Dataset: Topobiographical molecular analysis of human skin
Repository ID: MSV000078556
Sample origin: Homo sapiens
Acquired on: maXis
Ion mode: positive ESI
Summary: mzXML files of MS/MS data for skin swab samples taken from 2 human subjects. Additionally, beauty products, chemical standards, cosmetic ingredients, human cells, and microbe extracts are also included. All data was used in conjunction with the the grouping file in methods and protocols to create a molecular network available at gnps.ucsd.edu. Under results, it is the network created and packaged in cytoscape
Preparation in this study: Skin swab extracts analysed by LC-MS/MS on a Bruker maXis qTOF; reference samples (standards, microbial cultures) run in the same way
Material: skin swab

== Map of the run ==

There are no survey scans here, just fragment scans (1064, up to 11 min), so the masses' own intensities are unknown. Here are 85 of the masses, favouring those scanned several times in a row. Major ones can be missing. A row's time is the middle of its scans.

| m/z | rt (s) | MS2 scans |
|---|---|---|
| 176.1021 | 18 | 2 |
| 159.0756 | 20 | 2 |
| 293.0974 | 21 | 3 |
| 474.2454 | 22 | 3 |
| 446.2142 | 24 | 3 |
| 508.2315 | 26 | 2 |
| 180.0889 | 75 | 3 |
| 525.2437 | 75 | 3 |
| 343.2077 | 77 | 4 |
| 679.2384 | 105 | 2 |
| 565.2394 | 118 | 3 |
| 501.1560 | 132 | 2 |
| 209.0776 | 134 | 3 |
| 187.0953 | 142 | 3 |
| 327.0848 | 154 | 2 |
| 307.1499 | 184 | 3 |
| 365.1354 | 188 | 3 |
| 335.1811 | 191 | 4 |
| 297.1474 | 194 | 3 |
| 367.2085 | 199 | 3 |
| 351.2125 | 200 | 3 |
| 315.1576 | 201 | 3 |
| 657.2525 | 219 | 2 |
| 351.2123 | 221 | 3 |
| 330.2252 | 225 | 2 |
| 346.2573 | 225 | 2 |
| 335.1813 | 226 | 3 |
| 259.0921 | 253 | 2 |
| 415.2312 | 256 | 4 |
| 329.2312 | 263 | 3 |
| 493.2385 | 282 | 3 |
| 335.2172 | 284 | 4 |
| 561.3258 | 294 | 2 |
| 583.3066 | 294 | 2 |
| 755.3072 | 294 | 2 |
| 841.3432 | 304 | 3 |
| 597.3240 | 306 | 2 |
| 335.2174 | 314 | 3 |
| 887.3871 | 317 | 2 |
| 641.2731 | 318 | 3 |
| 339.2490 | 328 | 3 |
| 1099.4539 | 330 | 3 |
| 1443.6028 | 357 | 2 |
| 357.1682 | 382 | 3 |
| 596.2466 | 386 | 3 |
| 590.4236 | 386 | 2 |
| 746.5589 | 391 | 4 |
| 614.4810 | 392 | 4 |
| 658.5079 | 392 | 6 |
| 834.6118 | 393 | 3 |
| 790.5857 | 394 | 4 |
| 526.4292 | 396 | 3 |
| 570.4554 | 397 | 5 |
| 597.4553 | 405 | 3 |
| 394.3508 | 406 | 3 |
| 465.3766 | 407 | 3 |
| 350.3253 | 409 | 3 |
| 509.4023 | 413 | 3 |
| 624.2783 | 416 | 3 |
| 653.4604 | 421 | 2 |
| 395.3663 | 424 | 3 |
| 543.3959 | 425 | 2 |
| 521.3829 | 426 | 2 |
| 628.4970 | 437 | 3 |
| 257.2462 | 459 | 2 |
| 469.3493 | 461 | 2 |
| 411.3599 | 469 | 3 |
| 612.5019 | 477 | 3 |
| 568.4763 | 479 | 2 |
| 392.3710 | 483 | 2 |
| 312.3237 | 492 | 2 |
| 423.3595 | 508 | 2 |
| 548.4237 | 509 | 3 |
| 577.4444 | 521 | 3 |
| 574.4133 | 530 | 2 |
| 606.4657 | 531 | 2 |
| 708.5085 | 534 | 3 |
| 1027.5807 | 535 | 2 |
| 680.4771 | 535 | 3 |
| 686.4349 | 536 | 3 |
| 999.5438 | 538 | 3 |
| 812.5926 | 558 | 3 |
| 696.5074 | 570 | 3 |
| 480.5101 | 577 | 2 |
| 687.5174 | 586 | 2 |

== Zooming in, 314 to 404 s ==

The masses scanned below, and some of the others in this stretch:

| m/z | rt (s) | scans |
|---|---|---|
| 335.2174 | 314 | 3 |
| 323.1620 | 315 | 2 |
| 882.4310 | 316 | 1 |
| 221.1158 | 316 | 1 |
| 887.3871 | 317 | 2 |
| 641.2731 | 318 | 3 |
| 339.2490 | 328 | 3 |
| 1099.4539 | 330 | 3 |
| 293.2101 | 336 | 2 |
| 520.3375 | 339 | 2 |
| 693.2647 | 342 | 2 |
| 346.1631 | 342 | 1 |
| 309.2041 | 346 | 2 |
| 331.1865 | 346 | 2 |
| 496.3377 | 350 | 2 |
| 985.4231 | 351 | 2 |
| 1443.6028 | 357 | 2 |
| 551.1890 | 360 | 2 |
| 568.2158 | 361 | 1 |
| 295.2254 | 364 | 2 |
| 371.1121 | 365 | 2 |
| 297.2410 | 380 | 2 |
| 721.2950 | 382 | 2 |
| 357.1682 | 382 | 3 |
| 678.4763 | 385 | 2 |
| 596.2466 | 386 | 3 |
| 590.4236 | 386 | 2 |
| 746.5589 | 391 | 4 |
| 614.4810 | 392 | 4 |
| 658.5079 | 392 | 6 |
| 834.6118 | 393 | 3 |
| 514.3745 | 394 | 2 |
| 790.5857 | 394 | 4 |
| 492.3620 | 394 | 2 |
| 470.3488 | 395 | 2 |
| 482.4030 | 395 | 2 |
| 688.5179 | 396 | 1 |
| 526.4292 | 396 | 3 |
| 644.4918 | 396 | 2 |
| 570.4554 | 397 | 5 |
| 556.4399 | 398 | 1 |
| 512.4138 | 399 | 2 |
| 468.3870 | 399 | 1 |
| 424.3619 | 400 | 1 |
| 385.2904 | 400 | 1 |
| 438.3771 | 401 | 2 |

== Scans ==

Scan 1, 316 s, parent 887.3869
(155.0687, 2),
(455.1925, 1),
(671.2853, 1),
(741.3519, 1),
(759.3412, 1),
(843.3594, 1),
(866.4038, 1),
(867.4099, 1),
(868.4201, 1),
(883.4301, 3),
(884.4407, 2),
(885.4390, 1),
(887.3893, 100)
Composition C40H64NaO20+; not identified further. This ion alone may not settle the call.

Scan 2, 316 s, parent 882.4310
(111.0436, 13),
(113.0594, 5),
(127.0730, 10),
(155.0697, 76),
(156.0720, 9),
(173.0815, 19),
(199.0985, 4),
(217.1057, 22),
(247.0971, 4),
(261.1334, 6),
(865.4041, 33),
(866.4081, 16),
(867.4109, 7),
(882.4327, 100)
Ion C40H68NO20+, likely [M+NH4]+ of C40H64O20; structure open. Confidence 0.88.
Peak formulas, by exact mass: 882.4327 C40H68NO20+ precursor; 865.4041 C40H65O20+ (loss of NH3); 261.1334 C12H21O6+; 247.0971 C14H15O4+; 217.1057 C10H17O5+; 173.0815 C8H13O4+; 155.0697 C8H11O3+; 127.0730 C7H11O2+; 113.0594 C6H9O2+; 111.0436 C6H7O2+

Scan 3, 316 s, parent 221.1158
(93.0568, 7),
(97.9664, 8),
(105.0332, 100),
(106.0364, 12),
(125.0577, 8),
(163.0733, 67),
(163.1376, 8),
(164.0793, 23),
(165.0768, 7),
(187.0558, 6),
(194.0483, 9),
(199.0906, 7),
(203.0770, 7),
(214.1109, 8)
Ion formula probably C13H17O3+. A better scan would help confirm this. Confidence 0.73.
Peak formulas, by exact mass: 163.0733 C10H11O2+ (loss of C3H6O); 125.0577 C7H9O2+ (loss of C6H8O); 105.0332 C7H5O+

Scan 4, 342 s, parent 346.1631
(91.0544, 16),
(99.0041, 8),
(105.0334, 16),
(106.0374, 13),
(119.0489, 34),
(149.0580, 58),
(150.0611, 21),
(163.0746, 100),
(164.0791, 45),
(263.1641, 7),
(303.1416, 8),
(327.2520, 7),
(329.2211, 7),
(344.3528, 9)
Ion C19H24NO5+, likely [M+NH4]+ of C19H20O5; structure open. Confidence 0.91.
Ranked candidates for C19H20O5 [M+NH4]+: 2-(2-benzoyloxyethoxy)ethyl 4-methylbenzoate, Cc1ccc(C(=O)OCCOCCOC(=O)c2ccccc2)cc1: 0.40; something else: 0.60
Peak formulas, by exact mass: 263.1641 C16H23O3+ (loss of C3HNO2); 163.0746 C10H11O2+; 149.0580 C9H9O2+; 119.0489 C8H7O+; 105.0334 C7H5O+; 91.0544 C7H7+

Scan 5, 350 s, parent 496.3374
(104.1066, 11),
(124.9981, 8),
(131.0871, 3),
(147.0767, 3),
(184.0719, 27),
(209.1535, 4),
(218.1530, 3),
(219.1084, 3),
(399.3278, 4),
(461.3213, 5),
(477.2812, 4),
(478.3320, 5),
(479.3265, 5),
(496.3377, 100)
Composition C24H51NO7P+; not identified further. Confidence 0.90.
Peak formulas, by exact mass: 496.3377 C24H51NO7P+ precursor; 478.3320 C24H49NO6P+ (loss of H2O); 218.1530 C14H20NO+; 209.1535 C13H21O2+; 184.0719 C5H15NO4P+; 124.9981 C2H6O4P+; 104.1066 C5H14NO+

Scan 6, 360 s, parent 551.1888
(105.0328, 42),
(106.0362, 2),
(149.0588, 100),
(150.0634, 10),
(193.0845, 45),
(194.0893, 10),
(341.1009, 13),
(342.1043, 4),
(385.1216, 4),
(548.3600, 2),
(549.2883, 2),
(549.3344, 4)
Ion C30H31O10+, likely [M+H]+ of C30H30O10; structure open. Confidence 0.95.
Ranked candidates for C30H30O10 [M+H]+: O=C(OCCOCCOC(=O)c1ccccc1C(=O)OCCOCCOC(=O)c1ccccc1)c1ccccc1 (in silico): 0.22; something else: 0.78
Peak formulas, by exact mass: 341.1009 C19H17O6+; 193.0845 C11H13O3+; 149.0588 C9H9O2+; 105.0328 C7H5O+

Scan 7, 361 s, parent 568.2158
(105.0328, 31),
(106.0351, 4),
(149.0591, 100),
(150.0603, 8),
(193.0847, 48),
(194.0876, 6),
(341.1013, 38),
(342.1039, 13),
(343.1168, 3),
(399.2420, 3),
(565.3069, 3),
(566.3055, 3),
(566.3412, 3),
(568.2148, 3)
Appears at about the same time as scan 6, and together they fit one molecule, C30H30O10, as [M+H]+ there and [M+NH4]+ here. That would make the ion C30H34NO10+.
Ranked candidates for C30H30O10 [M+NH4]+: O=C(OCCOCCOC(=O)c1ccccc1C(=O)OCCOCCOC(=O)c1ccccc1)c1ccccc1 (in silico): 0.15; O=C(OCCOCCOC(=O)c1ccc(C(=O)OCCOCCOC(=O)c2ccccc2)cc1)c1ccccc1 (in silico): 0.06; something else: 0.79
Peak formulas, by exact mass: 568.2148 C30H34NO10+ precursor; 341.1013 C19H17O6+; 193.0847 C11H13O3+; 149.0591 C9H9O2+; 105.0328 C7H5O+

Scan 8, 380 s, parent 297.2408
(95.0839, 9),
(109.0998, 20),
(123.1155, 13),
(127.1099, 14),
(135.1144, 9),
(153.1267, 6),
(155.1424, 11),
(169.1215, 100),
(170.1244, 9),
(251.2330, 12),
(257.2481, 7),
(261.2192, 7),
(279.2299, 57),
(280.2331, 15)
Composition C18H33O3+; not identified further. Confidence 1.00.
Peak formulas, by exact mass: 279.2299 C18H31O2+ (loss of H2O); 261.2192 C18H29O+ (loss of 2 H2O); 251.2330 C17H31O+ (loss of CH2O2); 169.1215 C10H17O2+; 155.1424 C10H19O+; 153.1267 C10H17O+; 135.1144 C10H15+; 127.1099 C8H15O+; 123.1155 C9H15+; 109.0998 C8H13+; 95.0839 C7H11+

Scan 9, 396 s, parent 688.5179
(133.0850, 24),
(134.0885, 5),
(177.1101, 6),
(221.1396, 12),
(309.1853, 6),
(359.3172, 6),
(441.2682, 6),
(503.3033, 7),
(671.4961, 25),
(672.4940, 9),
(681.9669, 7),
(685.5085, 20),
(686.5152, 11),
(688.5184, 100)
Ion formula probably C34H74NO12+. Confidence 0.58.
Peak formulas, by exact mass: 688.5184 C34H74NO12+ precursor; 671.4961 C34H71O12+ (loss of NH3); 503.3033 C22H47O12+; 309.1853 C21H25O2+; 177.1101 C8H17O4+; 133.0850 C6H13O3+

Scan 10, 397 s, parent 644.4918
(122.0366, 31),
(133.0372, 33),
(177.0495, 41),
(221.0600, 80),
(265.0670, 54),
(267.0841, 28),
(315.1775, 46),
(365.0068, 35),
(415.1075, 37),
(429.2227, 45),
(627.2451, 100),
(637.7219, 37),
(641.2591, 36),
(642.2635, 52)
Ion formula probably C32H70NO11+. A better scan would help confirm this.

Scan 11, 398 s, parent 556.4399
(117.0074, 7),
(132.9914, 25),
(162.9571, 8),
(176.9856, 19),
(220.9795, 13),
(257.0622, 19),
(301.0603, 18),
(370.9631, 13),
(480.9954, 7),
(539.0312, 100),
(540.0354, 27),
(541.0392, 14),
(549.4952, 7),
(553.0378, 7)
Composition C28H62NO9+; not identified further. A better scan would help confirm this. Some main peaks are unassigned, so the spectrum may be mixed.

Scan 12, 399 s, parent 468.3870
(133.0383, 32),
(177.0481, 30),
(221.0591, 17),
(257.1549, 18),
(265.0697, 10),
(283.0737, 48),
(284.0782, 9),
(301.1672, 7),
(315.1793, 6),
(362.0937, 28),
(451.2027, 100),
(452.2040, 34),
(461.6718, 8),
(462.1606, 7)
Ion formula probably C24H54NO7+. A better scan would help confirm this. Some main peaks are unassigned, so the spectrum may be mixed.

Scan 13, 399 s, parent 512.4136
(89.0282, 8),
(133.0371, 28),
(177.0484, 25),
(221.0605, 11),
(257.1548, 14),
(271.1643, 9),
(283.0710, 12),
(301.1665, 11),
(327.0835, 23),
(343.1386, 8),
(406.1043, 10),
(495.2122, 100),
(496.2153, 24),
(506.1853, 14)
Ion formula probably C26H58NO8+. A better scan would help confirm this. Some main peaks are unassigned, so the spectrum may be mixed.

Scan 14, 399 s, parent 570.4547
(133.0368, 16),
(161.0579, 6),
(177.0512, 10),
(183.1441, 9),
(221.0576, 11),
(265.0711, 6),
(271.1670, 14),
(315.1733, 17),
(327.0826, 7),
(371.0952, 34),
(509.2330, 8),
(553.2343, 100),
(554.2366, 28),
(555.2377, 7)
Ion formula probably C29H64NO9+. A better scan would help confirm this. Some main peaks are unassigned, so the spectrum may be mixed.

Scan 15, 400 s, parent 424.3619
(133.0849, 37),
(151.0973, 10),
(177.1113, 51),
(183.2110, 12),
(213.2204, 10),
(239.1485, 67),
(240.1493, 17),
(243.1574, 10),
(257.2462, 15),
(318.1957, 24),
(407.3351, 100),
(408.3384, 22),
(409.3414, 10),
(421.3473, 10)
Likely Laureth-5, CCCCCCCCCCCCOCCOCCOCCOCCOCCO or a close isomer (C22H46O6, [M+NH4]+). Confidence 0.82.
Peak formulas, by exact mass: 407.3351 C22H47O6+ (loss of NH3); 239.1485 C10H23O6+; 213.2204 C14H29O+; 183.2110 C13H27+; 151.0973 C6H15O4+

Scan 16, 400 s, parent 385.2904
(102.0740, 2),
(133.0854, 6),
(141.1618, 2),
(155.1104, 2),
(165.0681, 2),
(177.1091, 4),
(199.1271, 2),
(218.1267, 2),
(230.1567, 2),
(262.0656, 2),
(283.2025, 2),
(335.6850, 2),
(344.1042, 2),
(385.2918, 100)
Ion formula probably C20H42NaO5+. This ion alone may not settle the call.

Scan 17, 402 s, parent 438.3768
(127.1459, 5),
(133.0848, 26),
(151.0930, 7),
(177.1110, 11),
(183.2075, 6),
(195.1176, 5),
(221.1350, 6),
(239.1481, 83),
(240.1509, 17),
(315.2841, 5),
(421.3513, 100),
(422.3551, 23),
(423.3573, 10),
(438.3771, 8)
Ion C23H52NO6+, likely [M+NH4]+ of C23H48O6; structure open. Confidence 0.93.
Ranked candidates for C23H48O6 [M+NH4]+: 2-[2-[2-[2-(2-tridecoxyethoxy)ethoxy]ethoxy]ethoxy]ethanol, CCCCCCCCCCCCCOCCOCCOCCOCCOCCO: 0.37; CCCCCCCCCCC(C)COCCOCCOCCOCCOCCO (in silico): 0.03; something else: 0.60
Peak formulas, by exact mass: 438.3771 C23H52NO6+ precursor; 421.3513 C23H49O6+ (loss of NH3); 239.1481 C10H23O6+; 221.1350 C10H21O5+; 127.1459 C9H19+

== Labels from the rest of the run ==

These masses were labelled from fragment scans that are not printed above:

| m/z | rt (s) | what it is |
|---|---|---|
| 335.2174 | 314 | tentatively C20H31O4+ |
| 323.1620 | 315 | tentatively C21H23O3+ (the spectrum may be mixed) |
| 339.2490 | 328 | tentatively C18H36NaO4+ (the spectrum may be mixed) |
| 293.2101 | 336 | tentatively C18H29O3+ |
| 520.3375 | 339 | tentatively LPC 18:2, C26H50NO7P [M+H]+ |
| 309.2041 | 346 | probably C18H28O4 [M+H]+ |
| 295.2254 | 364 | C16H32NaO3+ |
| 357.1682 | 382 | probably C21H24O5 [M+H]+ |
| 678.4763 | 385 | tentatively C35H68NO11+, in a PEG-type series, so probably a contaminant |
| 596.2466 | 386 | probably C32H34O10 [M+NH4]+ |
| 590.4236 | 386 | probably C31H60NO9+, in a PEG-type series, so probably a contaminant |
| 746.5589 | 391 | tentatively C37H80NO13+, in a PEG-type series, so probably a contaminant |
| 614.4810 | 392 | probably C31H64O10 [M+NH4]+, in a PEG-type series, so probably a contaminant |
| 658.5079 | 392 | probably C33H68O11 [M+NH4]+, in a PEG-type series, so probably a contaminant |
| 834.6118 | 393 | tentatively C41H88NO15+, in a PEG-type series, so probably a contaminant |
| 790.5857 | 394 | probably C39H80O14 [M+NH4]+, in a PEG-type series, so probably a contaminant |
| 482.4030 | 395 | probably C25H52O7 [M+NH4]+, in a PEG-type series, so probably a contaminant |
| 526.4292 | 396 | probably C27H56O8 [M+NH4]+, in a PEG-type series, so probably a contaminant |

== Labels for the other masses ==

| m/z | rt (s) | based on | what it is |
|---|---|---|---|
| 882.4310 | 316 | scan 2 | probably C40H64O20 [M+NH4]+ |
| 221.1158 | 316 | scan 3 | tentatively C13H17O3+ |
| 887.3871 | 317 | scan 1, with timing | probably [M+Na]+ of the molecule that gives 882.4310 (C40H64O20) |
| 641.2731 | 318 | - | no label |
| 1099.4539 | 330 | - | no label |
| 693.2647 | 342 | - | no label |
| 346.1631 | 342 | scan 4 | probably C19H20O5 [M+NH4]+ |
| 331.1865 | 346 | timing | probably [M+Na]+ of the molecule that gives 309.2041 (C18H28O4) |
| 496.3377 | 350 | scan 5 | C24H51NO7P+ |
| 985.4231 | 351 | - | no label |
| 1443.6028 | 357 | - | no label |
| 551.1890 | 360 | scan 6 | probably C30H30O10 [M+H]+ |
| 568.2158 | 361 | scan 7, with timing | probably [M+NH4]+ of the molecule that gives 551.1890 (C30H30O10) |
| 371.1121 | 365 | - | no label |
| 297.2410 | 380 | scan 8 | C18H33O3+ |
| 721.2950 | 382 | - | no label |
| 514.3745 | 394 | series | likely a PEG-type polymer or detergent, in a series 44.026 Da apart in neutral mass |
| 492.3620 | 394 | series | likely a PEG-type polymer or detergent, in a series 44.026 Da apart in neutral mass |
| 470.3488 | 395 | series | likely a PEG-type polymer or detergent, in a series 44.026 Da apart in neutral mass |
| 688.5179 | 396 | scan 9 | tentatively C34H74NO12+ |
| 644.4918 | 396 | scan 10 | tentatively C32H70NO11+ |
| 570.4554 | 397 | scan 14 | tentatively C29H64NO9+ (the spectrum may be mixed), in a PEG-type series, so probably a contaminant |
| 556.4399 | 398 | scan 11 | probably C28H62NO9+ (the spectrum may be mixed) |
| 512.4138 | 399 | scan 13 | tentatively C26H58NO8+ (the spectrum may be mixed) |
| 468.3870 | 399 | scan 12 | tentatively C24H54NO7+ (the spectrum may be mixed) |
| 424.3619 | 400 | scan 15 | likely Laureth-5 or an isomer, C22H46O6 [M+NH4]+, usually a lab contaminant |
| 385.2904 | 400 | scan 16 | tentatively C20H42NaO5+ |
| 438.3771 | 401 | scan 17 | probably C23H48O6 [M+NH4]+, in a PEG-type series, so probably a contaminant |

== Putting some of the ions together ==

- At 316 s, 2 masses probably come from one molecule, C40H64O20: 882.4310 [M+NH4]+ and 887.3871 [M+Na]+.
- At 346 s, 2 masses probably come from one molecule, C18H28O4: 309.2041 [M+H]+ and 331.1865 [M+Na]+.
- At 360 s, 2 masses probably come from one molecule, C30H30O10: 551.1890 [M+H]+ and 568.2158 [M+NH4]+.